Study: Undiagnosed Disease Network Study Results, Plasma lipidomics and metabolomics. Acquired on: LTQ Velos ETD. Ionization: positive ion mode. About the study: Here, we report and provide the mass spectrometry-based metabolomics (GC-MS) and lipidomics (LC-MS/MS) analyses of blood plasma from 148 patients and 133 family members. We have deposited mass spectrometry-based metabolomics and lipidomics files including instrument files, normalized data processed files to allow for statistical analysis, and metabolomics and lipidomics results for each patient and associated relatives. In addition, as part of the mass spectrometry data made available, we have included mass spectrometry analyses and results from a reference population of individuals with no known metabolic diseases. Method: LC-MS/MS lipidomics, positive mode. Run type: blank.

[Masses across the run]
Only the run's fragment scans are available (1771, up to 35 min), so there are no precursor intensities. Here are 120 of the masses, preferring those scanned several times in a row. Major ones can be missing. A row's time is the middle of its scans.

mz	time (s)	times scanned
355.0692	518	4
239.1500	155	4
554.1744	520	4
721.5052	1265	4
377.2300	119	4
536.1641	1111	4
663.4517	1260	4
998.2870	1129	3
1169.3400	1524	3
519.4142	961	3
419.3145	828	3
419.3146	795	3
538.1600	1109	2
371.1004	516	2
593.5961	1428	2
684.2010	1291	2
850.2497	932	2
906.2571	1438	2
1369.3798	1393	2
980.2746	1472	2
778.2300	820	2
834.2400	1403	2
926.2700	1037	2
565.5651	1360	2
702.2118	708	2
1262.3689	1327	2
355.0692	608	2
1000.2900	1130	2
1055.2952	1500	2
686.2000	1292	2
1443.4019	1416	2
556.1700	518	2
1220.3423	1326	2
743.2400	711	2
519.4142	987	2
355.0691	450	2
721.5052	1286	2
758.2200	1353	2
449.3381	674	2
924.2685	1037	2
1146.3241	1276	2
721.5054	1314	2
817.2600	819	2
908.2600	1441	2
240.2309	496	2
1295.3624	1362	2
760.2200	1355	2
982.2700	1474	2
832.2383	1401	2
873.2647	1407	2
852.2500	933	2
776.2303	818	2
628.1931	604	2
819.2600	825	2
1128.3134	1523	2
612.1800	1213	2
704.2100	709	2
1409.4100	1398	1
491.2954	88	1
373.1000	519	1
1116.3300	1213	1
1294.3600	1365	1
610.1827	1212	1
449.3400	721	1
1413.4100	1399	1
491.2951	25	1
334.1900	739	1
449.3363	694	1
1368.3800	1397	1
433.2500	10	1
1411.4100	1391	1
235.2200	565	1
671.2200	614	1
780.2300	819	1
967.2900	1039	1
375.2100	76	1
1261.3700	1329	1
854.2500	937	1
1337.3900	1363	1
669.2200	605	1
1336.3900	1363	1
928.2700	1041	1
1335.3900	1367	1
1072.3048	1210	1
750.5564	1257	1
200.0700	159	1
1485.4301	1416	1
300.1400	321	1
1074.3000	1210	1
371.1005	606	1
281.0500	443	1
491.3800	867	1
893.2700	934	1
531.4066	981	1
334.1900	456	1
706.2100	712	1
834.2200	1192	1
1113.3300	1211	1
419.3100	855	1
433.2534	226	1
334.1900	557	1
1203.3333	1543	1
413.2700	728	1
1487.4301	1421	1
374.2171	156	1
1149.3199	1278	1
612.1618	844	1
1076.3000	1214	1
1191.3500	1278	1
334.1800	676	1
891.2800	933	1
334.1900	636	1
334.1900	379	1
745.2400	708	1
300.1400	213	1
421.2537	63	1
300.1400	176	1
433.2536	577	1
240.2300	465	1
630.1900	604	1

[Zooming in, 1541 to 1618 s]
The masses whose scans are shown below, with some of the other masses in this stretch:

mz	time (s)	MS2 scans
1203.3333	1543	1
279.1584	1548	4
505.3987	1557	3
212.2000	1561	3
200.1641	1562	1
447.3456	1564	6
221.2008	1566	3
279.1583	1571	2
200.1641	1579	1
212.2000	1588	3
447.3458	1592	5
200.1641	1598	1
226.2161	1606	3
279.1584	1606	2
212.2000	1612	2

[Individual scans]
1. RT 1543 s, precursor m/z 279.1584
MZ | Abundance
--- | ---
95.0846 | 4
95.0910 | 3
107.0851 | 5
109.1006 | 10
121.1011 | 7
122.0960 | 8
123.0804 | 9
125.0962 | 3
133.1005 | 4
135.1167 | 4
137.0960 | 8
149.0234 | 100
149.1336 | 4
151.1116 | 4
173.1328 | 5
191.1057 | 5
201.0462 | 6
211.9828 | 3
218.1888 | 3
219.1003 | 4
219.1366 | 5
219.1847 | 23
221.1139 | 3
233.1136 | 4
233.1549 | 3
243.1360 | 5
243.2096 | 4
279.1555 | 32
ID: C16H23O4+; most likely C16H22O4 as [M+H]+. No structure assigned.
Ranked candidates for C16H22O4 [M+H]+: Dibutyl phthalate, CCCCOC(=O)c1ccccc1C(=O)OCCCC 0.30 | Octyl hydrogen phthalate, CCCCCCCCOC(=O)c1ccccc1C(=O)O 0.05 | CC(=O)OCc1c(C)c(C)c(C)c(C)c1COC(C)=O 0.03 | something else 0.62
Assigned peaks: 95.0846: C7H11+ loss of C9H12O4 | 107.0851: C8H11+ loss of C8H12O4 | 109.1006: C8H13+ loss of C8H10O4 | 121.1011: C9H13+ loss of C7H10O4 | 123.0804: C8H11O+ loss of C8H12O3 | 137.0960: C9H13O+ loss of C7H10O3 | 149.0234: C8H5O3+ loss of C8H18O | 173.1328: C13H17+ loss of C3H6O4 | 191.1057: C12H15O2+ loss of C4H8O2 | 219.1366: C14H19O2+ loss of C2H4O2

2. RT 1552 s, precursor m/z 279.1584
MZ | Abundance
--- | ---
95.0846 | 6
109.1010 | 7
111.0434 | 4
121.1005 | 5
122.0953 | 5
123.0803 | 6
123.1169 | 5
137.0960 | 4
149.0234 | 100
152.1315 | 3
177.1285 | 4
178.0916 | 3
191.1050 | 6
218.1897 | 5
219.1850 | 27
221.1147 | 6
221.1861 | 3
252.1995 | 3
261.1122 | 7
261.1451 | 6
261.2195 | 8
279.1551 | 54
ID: C16H23O4+; most likely C16H22O4 as [M+H]+. No structure assigned.
Assigned peaks: 95.0846: C7H11+ loss of C9H12O4 | 109.1010: C8H13+ loss of C8H10O4 | 121.1005: C9H13+ loss of C7H10O4 | 123.0803: C8H11O+ loss of C8H12O3 | 123.1169: C9H15+ loss of C7H8O4 | 137.0960: C9H13O+ loss of C7H10O3 | 149.0234: C8H5O3+ loss of C8H18O

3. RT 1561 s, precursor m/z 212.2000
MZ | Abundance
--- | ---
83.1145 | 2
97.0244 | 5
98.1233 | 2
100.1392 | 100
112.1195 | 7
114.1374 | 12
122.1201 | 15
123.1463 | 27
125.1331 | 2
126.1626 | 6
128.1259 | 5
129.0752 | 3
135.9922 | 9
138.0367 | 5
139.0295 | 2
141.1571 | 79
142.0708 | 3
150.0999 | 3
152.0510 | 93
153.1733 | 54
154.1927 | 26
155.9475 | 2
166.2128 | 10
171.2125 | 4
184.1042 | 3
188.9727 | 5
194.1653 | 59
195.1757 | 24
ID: Tentative composition C13H26NO+. Some main peaks are unassigned, so the spectrum may be mixed.

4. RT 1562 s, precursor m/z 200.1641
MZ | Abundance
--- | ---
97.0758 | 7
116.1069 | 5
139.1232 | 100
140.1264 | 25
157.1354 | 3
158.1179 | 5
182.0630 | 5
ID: Tentative composition C11H22NO2+. The call may need more than this one scan.

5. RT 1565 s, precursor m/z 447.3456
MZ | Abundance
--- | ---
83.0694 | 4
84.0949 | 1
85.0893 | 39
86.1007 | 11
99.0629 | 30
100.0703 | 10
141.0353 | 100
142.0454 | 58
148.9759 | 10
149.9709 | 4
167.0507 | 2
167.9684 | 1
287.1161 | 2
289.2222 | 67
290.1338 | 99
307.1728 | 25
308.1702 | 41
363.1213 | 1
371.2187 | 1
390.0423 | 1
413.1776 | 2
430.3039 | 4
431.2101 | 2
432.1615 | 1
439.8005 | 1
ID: Tentative composition C28H47O4+. Some main peaks are unassigned, so the spectrum may be mixed.

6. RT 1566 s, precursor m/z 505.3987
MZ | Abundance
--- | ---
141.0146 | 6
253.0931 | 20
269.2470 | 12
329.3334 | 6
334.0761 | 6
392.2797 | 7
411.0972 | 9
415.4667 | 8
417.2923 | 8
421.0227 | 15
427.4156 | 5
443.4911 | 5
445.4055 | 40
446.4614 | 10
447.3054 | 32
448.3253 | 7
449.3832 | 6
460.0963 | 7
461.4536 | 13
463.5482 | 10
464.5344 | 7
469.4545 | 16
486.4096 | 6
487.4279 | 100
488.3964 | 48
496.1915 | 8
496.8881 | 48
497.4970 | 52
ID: Reads as siloxane background ion. This scan alone may not settle the call.

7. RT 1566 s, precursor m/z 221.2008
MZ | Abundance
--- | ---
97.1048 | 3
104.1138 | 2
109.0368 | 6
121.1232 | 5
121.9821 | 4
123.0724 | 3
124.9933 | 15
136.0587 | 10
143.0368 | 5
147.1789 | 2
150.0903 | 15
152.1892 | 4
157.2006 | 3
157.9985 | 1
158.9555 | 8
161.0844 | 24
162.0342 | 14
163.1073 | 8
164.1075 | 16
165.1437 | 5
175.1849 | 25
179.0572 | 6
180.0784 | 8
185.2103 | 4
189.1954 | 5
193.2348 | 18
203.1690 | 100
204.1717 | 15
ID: Tentative composition C14H25N2+. Some main peaks are unassigned, so the spectrum may be mixed.

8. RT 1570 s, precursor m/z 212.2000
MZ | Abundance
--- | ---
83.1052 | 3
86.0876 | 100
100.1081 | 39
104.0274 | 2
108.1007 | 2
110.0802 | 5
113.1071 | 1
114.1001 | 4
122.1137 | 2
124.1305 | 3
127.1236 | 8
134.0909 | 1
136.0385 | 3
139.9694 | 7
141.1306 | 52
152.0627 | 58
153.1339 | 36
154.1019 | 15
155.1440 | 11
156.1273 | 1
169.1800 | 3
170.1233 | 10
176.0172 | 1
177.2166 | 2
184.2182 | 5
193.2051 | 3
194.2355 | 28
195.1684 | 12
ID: Tentative composition C13H26NO+. This scan alone may not settle the call. Some main peaks are unassigned, so the spectrum may be mixed.

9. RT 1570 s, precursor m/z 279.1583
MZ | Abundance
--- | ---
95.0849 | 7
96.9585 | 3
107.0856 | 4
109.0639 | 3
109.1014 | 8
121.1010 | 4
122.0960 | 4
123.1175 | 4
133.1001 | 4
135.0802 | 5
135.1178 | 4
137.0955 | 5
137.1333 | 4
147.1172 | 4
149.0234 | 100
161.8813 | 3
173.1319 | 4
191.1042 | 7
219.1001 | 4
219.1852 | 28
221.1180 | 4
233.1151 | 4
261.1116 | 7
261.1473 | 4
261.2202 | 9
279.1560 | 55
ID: C16H23O4+; most likely C16H22O4 as [M+H]+. No structure assigned.
Assigned peaks: 95.0849: C7H11+ loss of C9H12O4 | 109.1014: C8H13+ loss of C8H10O4 | 121.1010: C9H13+ loss of C7H10O4 | 123.1175: C9H15+ loss of C7H8O4 | 135.0802: C9H11O+ loss of C7H12O3 | 135.1178: C10H15+ loss of C6H8O4 | 137.0955: C9H13O+ loss of C7H10O3 | 149.0234: C8H5O3+ loss of C8H18O | 173.1319: C13H17+ loss of C3H6O4 | 219.1001: C13H15O3+ loss of C3H8O | 261.1473: C16H21O3+ loss of H2O | 279.1560: C16H23O4+ precursor

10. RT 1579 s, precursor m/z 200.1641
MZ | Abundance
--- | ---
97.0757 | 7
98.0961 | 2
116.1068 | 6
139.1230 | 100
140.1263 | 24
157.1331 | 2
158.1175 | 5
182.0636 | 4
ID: Composition C11H22NO2+; not identified further. This scan alone may not settle the call.

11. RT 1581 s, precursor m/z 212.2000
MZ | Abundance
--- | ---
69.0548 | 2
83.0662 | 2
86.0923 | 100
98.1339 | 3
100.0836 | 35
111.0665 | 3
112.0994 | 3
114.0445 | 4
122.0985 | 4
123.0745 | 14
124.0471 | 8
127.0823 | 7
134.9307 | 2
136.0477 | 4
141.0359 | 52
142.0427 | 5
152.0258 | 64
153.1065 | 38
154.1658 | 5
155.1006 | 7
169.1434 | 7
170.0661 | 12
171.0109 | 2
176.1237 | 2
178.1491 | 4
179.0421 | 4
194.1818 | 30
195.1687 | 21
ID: Tentative composition C13H26NO+. This scan alone may not settle the call. Some main peaks are unassigned, so the spectrum may be mixed.

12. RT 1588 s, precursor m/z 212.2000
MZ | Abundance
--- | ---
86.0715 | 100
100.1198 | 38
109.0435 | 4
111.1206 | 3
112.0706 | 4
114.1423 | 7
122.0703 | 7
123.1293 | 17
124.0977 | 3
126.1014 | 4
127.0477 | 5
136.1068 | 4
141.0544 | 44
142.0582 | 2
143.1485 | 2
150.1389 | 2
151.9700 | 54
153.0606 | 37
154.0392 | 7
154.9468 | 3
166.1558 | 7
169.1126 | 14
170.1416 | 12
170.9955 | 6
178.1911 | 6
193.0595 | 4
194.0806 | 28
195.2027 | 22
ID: Tentative composition C13H26NO+. Some main peaks are unassigned, so the spectrum may be mixed.

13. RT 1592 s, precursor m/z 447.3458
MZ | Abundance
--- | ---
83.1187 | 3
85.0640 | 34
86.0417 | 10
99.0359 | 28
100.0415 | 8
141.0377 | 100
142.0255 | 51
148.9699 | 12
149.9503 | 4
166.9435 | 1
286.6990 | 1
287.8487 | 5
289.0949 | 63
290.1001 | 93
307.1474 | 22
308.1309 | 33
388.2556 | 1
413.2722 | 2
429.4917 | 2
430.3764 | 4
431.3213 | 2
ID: Tentative composition C28H47O4+. Some main peaks are unassigned, so the spectrum may be mixed.

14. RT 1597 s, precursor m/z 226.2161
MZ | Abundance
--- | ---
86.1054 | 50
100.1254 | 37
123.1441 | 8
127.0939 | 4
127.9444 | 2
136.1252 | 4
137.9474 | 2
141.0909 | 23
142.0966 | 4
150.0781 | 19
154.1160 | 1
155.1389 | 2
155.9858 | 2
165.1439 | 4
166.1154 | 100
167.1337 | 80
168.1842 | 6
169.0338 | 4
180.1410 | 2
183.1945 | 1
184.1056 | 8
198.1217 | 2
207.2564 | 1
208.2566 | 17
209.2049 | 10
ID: Tentative composition C14H28NO+. Some main peaks are unassigned, so the spectrum may be mixed.

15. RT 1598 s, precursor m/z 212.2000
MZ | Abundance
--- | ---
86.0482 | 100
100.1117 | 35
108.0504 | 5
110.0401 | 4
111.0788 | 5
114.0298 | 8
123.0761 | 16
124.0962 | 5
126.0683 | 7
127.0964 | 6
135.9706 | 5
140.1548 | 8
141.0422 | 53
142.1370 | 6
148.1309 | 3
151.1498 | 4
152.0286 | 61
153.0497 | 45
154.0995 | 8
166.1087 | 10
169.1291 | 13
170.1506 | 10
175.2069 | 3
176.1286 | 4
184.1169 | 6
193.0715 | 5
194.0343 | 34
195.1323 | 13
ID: Tentative composition C13H26NO+. Some main peaks are unassigned, so the spectrum may be mixed.

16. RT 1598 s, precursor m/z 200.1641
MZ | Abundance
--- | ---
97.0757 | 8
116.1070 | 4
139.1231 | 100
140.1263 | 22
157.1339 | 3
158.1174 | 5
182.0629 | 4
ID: Tentative composition C11H22NO2+. The call may need more than this one scan.

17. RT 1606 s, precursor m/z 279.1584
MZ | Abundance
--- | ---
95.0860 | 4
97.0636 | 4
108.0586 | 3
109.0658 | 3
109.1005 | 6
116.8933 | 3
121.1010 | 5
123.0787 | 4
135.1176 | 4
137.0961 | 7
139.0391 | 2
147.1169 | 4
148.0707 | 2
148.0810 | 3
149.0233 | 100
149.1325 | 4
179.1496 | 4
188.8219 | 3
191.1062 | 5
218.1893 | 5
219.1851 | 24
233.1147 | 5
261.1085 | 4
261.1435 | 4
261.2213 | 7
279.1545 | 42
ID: C16H23O4+; most likely C16H22O4 as [M+H]+. No structure assigned.
Assigned peaks: 97.0636: C6H9O+ loss of C10H14O3 | 109.1005: C8H13+ loss of C8H10O4 | 121.1010: C9H13+ loss of C7H10O4 | 135.1176: C10H15+ loss of C6H8O4 | 137.0961: C9H13O+ loss of C7H10O3 | 149.0233: C8H5O3+ loss of C8H18O | 191.1062: C12H15O2+ loss of C4H8O2

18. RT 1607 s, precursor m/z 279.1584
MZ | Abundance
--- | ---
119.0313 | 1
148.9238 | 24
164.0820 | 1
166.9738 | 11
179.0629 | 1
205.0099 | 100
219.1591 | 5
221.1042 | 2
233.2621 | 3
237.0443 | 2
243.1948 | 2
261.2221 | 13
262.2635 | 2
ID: Composition C16H23O4+; not identified further. This scan alone may not settle the call. Some main peaks are unassigned, so the spectrum may be mixed.

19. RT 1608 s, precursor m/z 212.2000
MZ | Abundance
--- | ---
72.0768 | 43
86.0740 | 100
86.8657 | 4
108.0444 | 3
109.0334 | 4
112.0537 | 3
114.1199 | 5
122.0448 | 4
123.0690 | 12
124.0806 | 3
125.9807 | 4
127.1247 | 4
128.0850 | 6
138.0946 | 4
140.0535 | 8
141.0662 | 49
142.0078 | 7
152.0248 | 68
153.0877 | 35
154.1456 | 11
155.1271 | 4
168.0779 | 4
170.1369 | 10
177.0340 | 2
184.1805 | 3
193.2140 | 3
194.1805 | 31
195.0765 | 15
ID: Tentative composition C13H26NO+. Some main peaks are unassigned, so the spectrum may be mixed.

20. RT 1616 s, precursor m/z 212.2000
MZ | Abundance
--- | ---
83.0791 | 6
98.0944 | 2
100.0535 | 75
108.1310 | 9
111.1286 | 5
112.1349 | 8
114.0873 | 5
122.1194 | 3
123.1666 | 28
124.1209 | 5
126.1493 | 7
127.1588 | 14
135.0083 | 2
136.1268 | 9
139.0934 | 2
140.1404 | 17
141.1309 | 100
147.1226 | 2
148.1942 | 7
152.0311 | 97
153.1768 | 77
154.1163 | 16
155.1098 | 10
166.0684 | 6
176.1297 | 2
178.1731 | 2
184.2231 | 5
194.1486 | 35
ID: Tentative composition C13H26NO+. This scan alone may not settle the call. Some main peaks are unassigned, so the spectrum may be mixed.

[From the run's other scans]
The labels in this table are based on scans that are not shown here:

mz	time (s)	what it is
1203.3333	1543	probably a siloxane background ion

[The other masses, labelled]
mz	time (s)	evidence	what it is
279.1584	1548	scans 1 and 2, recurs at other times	probably C16H22O4 [M+H]+ (perhaps background, or a peak's tail)
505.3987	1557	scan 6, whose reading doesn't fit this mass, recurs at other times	unassigned (perhaps background, or a peak's tail)
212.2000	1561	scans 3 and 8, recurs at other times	tentatively C13H26NO+ (the spectrum may be mixed) (perhaps background, or a peak's tail)
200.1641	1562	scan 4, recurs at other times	tentatively C11H22NO2+ (perhaps background, or a peak's tail)
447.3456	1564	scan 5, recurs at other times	tentatively C28H47O4+ (the spectrum may be mixed) (perhaps background, or a peak's tail)
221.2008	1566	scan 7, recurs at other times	tentatively C14H25N2+ (the spectrum may be mixed) (perhaps background, or a peak's tail)
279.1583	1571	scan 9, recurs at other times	probably C16H22O4 [M+H]+ (perhaps background, or a peak's tail)
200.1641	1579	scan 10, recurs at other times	probably C11H22NO2+ (perhaps background, or a peak's tail)
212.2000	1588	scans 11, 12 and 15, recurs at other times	tentatively C13H26NO+ (the spectrum may be mixed) (perhaps background, or a peak's tail)
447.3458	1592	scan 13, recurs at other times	tentatively C28H47O4+ (the spectrum may be mixed) (perhaps background, or a peak's tail)
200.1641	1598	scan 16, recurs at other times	tentatively C11H22NO2+ (perhaps background, or a peak's tail)
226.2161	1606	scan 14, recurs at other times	tentatively C14H28NO+ (the spectrum may be mixed) (perhaps background, or a peak's tail)
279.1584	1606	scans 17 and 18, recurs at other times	probably C16H22O4 [M+H]+ (perhaps background, or a peak's tail)
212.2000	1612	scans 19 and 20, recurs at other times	tentatively C13H26NO+ (the spectrum may be mixed) (perhaps background, or a peak's tail)